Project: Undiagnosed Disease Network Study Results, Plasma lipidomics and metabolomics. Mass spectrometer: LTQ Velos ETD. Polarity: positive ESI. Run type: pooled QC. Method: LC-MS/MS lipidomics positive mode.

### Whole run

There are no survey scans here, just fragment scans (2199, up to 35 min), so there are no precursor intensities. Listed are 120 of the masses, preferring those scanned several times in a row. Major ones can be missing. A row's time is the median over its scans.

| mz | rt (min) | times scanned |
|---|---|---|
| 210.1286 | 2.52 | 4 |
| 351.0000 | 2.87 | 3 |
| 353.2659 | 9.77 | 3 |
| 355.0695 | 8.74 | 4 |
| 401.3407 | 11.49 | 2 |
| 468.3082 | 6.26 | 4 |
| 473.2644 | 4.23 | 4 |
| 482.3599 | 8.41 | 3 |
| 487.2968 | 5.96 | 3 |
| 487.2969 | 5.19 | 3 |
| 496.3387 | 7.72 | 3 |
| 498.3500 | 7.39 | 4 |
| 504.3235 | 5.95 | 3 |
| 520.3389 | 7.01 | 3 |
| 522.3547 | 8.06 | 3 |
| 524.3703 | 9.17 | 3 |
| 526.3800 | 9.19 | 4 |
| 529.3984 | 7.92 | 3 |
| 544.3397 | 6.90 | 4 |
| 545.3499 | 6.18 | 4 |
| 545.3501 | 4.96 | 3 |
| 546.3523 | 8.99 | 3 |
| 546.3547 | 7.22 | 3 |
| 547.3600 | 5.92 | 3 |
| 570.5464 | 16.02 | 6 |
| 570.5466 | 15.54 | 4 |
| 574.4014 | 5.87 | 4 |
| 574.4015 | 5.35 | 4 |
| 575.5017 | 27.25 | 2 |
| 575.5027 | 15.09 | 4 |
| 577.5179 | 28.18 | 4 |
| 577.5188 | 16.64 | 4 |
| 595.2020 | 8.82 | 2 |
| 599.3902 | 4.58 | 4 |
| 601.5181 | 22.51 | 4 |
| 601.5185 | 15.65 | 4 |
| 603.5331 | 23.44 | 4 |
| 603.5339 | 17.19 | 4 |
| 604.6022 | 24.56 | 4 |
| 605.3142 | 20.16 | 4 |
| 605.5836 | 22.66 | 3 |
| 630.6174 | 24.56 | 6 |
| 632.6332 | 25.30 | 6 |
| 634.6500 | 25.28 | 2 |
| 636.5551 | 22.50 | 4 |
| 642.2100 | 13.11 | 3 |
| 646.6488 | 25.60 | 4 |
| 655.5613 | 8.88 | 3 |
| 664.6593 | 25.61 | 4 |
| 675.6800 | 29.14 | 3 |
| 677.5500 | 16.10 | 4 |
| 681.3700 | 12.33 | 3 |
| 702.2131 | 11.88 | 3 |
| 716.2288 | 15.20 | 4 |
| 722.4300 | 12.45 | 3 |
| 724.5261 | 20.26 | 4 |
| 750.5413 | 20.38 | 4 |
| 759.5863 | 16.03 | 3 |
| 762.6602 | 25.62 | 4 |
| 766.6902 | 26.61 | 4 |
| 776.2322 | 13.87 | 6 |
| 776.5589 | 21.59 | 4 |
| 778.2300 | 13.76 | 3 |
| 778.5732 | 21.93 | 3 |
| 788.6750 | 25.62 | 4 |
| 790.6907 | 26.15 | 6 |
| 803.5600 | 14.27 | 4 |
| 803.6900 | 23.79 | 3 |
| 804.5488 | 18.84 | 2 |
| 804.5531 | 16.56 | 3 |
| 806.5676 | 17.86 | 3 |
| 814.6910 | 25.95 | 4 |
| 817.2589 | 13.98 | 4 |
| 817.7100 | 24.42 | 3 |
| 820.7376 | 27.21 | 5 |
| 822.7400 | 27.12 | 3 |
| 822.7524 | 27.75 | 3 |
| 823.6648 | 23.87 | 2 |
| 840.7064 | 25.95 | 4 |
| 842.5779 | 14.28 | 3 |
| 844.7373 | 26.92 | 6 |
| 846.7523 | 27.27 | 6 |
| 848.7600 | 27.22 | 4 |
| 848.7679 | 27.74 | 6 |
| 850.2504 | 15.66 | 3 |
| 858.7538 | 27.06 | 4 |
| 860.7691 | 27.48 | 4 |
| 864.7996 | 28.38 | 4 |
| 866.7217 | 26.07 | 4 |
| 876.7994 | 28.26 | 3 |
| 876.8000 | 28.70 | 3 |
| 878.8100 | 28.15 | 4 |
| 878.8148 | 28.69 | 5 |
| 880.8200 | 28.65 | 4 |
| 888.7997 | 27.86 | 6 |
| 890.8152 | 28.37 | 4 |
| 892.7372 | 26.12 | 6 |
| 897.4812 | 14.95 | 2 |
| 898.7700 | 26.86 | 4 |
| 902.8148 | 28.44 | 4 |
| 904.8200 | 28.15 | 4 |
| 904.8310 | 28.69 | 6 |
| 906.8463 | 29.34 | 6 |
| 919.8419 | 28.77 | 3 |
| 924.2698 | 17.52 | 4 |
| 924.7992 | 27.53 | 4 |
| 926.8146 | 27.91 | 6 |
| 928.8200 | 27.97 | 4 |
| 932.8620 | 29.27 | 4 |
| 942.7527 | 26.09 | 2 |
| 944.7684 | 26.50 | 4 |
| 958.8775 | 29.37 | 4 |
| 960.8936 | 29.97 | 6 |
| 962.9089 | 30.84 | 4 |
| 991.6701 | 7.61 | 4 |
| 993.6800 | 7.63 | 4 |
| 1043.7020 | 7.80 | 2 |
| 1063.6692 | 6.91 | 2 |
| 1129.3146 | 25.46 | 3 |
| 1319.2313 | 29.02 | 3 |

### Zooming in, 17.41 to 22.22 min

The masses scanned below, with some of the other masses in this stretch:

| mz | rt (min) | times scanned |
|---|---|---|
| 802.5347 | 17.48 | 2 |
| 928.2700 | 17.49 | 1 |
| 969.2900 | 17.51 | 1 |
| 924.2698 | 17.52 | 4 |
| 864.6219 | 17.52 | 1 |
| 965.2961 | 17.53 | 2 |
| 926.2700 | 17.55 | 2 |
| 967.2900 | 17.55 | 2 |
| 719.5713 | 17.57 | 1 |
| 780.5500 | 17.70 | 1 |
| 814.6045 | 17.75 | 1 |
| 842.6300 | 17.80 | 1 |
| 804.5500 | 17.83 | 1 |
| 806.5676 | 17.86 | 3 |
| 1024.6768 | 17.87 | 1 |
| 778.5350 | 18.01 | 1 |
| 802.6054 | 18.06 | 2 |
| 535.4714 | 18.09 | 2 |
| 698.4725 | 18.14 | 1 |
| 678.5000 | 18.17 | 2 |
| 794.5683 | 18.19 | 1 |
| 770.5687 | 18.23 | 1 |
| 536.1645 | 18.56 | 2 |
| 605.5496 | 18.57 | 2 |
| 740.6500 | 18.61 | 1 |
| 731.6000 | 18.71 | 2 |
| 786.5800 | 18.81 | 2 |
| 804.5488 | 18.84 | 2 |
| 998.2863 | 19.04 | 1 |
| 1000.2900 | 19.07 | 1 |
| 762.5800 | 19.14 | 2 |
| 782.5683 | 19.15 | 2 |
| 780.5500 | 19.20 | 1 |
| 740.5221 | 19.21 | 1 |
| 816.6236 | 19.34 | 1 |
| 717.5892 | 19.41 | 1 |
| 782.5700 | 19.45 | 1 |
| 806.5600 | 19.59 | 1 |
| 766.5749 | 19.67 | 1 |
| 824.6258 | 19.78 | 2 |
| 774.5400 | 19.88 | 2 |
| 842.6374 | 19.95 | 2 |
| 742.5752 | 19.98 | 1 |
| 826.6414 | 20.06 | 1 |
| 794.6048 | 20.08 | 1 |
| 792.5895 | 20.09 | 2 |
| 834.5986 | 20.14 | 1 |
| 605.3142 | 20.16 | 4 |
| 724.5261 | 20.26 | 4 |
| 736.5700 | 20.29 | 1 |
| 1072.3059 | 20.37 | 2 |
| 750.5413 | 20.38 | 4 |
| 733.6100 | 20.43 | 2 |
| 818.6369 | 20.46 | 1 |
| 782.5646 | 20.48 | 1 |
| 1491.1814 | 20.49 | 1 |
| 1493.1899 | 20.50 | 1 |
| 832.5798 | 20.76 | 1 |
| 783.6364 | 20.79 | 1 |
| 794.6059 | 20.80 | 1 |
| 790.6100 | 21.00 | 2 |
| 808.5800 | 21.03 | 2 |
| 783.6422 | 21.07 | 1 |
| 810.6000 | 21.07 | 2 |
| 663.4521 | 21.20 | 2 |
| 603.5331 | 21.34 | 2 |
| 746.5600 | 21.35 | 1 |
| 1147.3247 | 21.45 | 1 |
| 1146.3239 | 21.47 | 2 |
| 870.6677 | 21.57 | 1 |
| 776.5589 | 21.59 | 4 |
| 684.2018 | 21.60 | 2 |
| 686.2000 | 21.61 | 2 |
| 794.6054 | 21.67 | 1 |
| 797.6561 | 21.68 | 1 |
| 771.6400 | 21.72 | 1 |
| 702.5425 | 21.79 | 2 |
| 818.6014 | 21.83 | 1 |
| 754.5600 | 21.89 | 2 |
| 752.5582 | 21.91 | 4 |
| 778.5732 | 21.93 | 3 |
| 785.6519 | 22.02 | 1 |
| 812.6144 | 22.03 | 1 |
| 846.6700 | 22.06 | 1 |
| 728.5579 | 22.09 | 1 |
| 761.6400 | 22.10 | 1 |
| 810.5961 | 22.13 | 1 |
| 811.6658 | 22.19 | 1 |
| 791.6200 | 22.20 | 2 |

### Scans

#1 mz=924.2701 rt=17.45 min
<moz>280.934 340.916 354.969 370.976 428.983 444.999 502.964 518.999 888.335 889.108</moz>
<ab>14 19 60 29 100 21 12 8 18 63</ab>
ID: Likely siloxane background ion. A better scan would help confirm this. Estimated probability 0.93.

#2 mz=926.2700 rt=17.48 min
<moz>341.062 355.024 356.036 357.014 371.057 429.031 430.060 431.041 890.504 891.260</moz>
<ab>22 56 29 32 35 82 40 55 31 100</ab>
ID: Likely siloxane background ion. A better scan would help confirm this. Estimated probability 0.91.

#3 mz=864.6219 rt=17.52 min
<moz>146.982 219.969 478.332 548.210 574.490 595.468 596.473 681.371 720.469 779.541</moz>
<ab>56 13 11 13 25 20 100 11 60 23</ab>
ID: Ion formula probably C46H90NO11S+. A better scan would help confirm this. Estimated probability 0.74.
Assigned peaks:
m/z 720.469 C37H70NO10S+

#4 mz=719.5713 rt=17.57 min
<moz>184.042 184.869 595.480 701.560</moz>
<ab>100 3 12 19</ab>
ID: Ion formula probably C39H80N2O7P+. A better scan would help confirm this.

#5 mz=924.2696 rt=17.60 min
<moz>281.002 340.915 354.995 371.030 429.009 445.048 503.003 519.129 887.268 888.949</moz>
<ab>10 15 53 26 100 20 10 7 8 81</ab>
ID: Likely siloxane background ion. A better scan would help confirm this. Estimated probability 0.93.

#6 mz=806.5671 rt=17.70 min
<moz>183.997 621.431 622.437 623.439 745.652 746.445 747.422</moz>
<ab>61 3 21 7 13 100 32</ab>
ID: Ion formula C46H81NO8P+; adduct and structure open. A better scan would help confirm this. Some main peaks are unassigned, so the spectrum may be mixed.

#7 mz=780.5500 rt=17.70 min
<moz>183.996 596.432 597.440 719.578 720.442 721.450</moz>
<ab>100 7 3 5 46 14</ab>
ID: Ion formula probably C44H79NO8P+. A better scan would help confirm this.

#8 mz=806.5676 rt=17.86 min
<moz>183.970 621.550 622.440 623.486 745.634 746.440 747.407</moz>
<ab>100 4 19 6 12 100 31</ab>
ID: Ion formula probably C46H81NO8P+. A better scan would help confirm this. Some main peaks are unassigned, so the spectrum may be mixed.

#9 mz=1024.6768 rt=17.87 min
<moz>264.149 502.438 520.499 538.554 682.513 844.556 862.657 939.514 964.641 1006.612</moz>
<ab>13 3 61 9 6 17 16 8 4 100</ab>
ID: Ion formula probably C52H98NO18+. A better scan would help confirm this. Some main peaks are unassigned, so the spectrum may be mixed.

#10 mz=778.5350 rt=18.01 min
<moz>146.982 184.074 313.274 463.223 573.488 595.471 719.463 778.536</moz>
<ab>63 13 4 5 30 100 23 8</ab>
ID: Ion formula probably C42H78NNaO8P+. Estimated probability 0.51. Class: Glycerophospholipids.
Assigned peaks:
m/z 778.536 C42H78NNaO8P+ (precursor)
m/z 719.463 C39H69NaO8P+ (loss of C3H9N)
m/z 463.223 C23H37NaO6P+
m/z 313.274 C19H37O3+
m/z 146.982 C2H5NaO4P+

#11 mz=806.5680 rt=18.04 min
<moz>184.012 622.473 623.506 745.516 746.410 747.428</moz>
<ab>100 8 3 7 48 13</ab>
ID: Ion formula probably C46H81NO8P+. A better scan would help confirm this.

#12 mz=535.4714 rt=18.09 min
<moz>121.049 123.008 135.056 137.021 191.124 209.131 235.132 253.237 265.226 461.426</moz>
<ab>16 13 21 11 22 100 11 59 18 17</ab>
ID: Ion formula C34H63O4+; adduct and structure open. A better scan would help confirm this.

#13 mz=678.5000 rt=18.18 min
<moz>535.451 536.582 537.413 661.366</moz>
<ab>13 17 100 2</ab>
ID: Likely inorganic or metal-containing ion. A better scan would help confirm this. Estimated probability 0.78.

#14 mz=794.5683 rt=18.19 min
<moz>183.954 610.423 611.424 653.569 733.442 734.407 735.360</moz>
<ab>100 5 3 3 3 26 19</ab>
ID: Ion formula probably C45H81NO8P+.

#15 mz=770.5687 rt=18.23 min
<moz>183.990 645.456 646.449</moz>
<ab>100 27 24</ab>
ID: Ion formula probably C43H81NO8P+. A better scan would help confirm this.

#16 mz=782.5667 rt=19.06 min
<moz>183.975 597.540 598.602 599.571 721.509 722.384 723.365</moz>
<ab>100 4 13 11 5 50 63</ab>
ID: Ion formula probably C44H81NO8P+. A better scan would help confirm this.

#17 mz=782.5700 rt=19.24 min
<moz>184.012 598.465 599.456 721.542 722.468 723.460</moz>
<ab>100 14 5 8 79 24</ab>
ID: Ion formula probably C44H81NO8P+. A better scan would help confirm this.

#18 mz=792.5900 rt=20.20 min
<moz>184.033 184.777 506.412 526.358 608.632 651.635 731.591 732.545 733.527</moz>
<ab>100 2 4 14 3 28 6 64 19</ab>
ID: Ion formula probably C46H83NO7P+. Some main peaks are unassigned, so the spectrum may be mixed.

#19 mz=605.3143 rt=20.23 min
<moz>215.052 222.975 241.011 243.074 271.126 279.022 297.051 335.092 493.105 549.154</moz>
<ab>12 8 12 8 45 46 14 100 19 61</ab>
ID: Ion formula C33H51O6P2+; adduct and structure open. A better scan would help confirm this. Some main peaks are unassigned, so the spectrum may be mixed.

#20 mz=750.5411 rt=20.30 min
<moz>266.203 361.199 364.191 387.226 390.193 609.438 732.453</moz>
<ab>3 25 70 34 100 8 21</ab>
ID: Ion formula C43H77NO7P+; adduct and structure open. A better scan would help confirm this.

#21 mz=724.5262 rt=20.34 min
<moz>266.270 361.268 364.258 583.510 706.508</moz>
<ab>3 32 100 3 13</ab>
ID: Ion formula C41H75NO7P+; adduct and structure open. A better scan would help confirm this.

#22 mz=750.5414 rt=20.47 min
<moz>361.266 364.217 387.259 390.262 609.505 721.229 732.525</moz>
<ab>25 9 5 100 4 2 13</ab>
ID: Ion formula C43H77NO7P+; adduct and structure open. A better scan would help confirm this. Estimated probability 0.93.
Assigned peaks:
m/z 390.262 C23H36NO4+

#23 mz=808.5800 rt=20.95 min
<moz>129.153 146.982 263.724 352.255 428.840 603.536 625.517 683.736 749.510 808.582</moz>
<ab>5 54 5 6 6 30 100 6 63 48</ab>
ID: Ion formula probably C44H84NNaO8P+. Estimated probability 0.64. Class: Glycerophospholipids.
Assigned peaks:
m/z 808.582 C44H84NNaO8P+ (precursor)
m/z 749.510 C41H75NaO8P+ (loss of C3H9N)
m/z 603.536 C39H71O4+
m/z 146.982 C2H5NaO4P+

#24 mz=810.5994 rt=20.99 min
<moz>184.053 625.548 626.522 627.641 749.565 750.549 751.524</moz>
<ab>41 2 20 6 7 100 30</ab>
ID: Ion formula probably C46H85NO8P+.

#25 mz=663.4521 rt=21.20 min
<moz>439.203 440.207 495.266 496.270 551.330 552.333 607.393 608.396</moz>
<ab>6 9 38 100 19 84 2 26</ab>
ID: [M+H]+ of C42H63O4P, probably Tris(2,4-di-tert-butylphenyl)phosphate, CC(C)(C)c1ccc(OP(=O)(Oc2ccc(C(C)(C)C)cc2C(C)(C)C)Oc2ccc(C(C)(C)C)cc2C(C)(C)C)c(C(C)(C)C)c1.

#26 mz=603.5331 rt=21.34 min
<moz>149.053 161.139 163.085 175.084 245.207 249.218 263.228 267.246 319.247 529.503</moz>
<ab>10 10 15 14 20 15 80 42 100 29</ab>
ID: Ion formula probably C39H71O4+. A better scan would help confirm this. Some main peaks are unassigned, so the spectrum may be mixed.

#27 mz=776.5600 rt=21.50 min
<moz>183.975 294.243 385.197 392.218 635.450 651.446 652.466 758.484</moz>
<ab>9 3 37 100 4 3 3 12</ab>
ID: Ion formula C45H79NO7P+; adduct and structure open. A better scan would help confirm this.

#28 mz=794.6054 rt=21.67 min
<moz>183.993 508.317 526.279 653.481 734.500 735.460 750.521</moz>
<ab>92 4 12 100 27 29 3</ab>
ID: Likely formula C46H84NO7P ([M+H]+, ion C46H85NO7P+). A better scan would help confirm this. Estimated probability 0.75.
Assigned peaks:
m/z 653.481 C37H68NO6P+•
m/z 183.993 C7H5O4P+•

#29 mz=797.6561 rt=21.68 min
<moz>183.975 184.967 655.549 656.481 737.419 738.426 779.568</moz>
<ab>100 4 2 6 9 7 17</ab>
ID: Ion formula probably C46H90N2O6P+. A better scan would help confirm this.

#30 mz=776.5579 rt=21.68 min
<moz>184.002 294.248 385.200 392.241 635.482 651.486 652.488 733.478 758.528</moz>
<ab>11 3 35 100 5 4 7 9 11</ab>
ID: Ion formula probably C45H79NO7P+.

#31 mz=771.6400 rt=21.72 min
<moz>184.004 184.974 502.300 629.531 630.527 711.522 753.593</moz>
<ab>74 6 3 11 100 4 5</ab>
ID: Ion formula probably C44H88N2O6P+. A better scan would help confirm this.

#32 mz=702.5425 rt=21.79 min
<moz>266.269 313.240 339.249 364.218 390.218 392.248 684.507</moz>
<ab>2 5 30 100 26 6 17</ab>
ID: Ion formula C39H77NO7P+; adduct and structure open. Estimated probability 0.94. Class: Glycerophospholipids. A better scan would help confirm this.
Assigned peaks:
m/z 684.507 C39H73O7P+•

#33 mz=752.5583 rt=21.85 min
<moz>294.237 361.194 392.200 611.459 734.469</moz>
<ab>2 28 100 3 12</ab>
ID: Ion formula probably C43H79NO7P+. Another ion of the same compound would help confirm this. Estimated probability 0.64.

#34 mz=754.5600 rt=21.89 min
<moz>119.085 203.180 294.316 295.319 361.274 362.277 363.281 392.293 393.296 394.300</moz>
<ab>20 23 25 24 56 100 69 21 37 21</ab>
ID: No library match. No formula scored well. By mass alone: 119.085 C9H11+.

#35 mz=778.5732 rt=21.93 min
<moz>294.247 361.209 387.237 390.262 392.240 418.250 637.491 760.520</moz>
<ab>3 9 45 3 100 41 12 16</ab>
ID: Ion formula probably C45H81NO7P+. A better scan would help confirm this.

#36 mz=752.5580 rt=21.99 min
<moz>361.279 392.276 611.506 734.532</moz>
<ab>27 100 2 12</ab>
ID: Ion formula probably C43H79NO7P+.

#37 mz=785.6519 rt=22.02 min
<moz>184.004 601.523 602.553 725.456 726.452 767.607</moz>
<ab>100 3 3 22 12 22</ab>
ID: Ion formula probably C45H90N2O6P+. A better scan would help confirm this.

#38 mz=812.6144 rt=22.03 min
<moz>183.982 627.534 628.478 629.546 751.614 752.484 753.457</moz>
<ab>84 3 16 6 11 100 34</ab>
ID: Ion formula probably C46H87NO8P+. A better scan would help confirm this. Some main peaks are unassigned, so the spectrum may be mixed.

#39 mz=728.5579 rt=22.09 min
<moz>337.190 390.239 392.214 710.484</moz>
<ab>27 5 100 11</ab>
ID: Ion formula probably C41H79NO7P+.

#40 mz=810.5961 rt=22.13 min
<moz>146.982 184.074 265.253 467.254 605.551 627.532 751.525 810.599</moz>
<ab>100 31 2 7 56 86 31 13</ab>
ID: Ion formula probably C44H86NNaO8P+. A better scan would help confirm this. Estimated probability 0.89.
Assigned peaks:
m/z 810.599 C44H86NNaO8P+ (precursor)
m/z 751.525 C41H77NaO8P+ (loss of C3H9N)
m/z 605.551 C39H73O4+
m/z 467.254 C23H41NaO6P+
m/z 146.982 C2H5NaO4P+

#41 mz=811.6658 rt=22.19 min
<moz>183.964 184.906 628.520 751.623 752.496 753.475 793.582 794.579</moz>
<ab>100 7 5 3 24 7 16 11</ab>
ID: Ion formula probably C47H92N2O6P+. Another ion of the same compound would help confirm this. Some main peaks are unassigned, so the spectrum may be mixed.

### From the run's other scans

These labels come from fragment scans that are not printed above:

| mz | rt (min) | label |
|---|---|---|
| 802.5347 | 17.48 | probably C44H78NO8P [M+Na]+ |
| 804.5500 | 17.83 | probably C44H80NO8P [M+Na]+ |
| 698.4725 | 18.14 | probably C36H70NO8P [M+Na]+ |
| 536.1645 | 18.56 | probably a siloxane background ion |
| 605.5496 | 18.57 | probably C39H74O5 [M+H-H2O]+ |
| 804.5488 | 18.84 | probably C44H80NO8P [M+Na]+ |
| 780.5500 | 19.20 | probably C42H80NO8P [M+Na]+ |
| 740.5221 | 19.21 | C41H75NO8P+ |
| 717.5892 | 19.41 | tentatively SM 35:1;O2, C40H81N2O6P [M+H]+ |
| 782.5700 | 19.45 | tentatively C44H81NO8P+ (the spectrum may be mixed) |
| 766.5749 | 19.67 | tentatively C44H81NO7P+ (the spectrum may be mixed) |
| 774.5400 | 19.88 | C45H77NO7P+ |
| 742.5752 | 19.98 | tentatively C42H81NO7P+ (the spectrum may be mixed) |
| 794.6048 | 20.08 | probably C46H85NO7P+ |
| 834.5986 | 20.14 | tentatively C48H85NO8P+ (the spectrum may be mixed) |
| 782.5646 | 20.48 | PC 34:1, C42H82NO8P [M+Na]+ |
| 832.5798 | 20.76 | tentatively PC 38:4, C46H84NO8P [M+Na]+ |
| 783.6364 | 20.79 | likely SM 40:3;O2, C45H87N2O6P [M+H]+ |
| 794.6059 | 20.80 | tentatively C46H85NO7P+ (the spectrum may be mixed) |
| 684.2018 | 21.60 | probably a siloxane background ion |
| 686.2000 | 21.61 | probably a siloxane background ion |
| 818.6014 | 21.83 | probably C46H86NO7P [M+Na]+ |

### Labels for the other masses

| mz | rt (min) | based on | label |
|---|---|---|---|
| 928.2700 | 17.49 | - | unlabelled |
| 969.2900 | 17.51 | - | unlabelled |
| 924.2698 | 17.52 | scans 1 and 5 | probably a siloxane background ion |
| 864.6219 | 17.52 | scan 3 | tentatively C46H90NO11S+ |
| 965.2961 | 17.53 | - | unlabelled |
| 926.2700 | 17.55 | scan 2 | probably a siloxane background ion |
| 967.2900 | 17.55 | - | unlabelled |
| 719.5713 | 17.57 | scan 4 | tentatively C39H80N2O7P+ |
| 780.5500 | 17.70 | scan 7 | tentatively C44H79NO8P+ |
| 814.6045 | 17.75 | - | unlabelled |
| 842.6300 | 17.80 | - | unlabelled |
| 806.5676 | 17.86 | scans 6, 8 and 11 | probably C46H81NO8P+ (the spectrum may be mixed) |
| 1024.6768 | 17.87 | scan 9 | tentatively C52H98NO18+ (the spectrum may be mixed) |
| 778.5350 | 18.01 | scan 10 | tentatively C42H78NNaO8P+ |
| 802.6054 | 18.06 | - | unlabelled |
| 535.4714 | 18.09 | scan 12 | probably C34H63O4+ |
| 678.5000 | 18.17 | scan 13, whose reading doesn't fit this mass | unlabelled |
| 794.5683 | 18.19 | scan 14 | tentatively C45H81NO8P+ |
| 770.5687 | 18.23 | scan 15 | tentatively C43H81NO8P+ |
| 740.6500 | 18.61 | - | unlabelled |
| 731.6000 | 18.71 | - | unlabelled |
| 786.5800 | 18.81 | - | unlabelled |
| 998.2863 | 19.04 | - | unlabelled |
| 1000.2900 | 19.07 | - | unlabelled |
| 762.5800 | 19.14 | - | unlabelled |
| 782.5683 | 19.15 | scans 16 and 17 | tentatively C44H81NO8P+ |
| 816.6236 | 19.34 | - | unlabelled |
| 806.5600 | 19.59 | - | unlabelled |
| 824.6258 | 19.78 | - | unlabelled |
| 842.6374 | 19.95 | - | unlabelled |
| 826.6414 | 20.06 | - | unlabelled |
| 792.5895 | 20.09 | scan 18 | tentatively C46H83NO7P+ (the spectrum may be mixed) |
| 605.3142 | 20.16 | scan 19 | probably C33H51O6P2+ (the spectrum may be mixed) |
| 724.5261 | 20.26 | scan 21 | probably C41H75NO7P+ |
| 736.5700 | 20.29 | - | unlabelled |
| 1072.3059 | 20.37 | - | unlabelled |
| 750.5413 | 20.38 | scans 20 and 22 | probably C43H77NO7P+ |
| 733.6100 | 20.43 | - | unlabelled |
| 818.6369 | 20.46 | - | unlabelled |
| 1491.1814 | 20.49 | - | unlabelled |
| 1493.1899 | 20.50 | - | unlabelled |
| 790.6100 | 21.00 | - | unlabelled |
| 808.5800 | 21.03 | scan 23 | tentatively C44H84NNaO8P+ |
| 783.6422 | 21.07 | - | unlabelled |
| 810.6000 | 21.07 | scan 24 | tentatively C46H85NO8P+ |
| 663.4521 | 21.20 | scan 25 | likely Tris(2,4-di-tert-butylphenyl)phosphate, C42H63O4P [M+H]+, usually a lab contaminant |
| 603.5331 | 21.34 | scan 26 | tentatively C39H71O4+ (the spectrum may be mixed) |
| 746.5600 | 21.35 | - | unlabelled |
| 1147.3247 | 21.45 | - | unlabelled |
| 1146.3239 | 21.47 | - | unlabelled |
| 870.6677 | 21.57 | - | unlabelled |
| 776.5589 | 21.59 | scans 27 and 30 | probably C45H79NO7P+ |
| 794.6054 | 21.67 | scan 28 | probably C46H84NO7P [M+H]+ |
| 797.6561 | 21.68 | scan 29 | tentatively C46H90N2O6P+ |
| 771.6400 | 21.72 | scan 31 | tentatively C44H88N2O6P+ |
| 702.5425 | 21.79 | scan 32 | probably C39H77NO7P+ |
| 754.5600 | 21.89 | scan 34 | unlabelled |
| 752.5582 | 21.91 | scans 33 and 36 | tentatively C43H79NO7P+ |
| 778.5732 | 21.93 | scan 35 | tentatively C45H81NO7P+ |
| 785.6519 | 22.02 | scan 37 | tentatively C45H90N2O6P+ |
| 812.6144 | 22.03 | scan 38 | tentatively C46H87NO8P+ (the spectrum may be mixed) |
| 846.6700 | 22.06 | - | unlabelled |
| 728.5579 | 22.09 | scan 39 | tentatively C41H79NO7P+ |
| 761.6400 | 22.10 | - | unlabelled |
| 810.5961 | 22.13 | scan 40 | tentatively C44H86NNaO8P+ |
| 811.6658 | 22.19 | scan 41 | tentatively C47H92N2O6P+ (the spectrum may be mixed) |
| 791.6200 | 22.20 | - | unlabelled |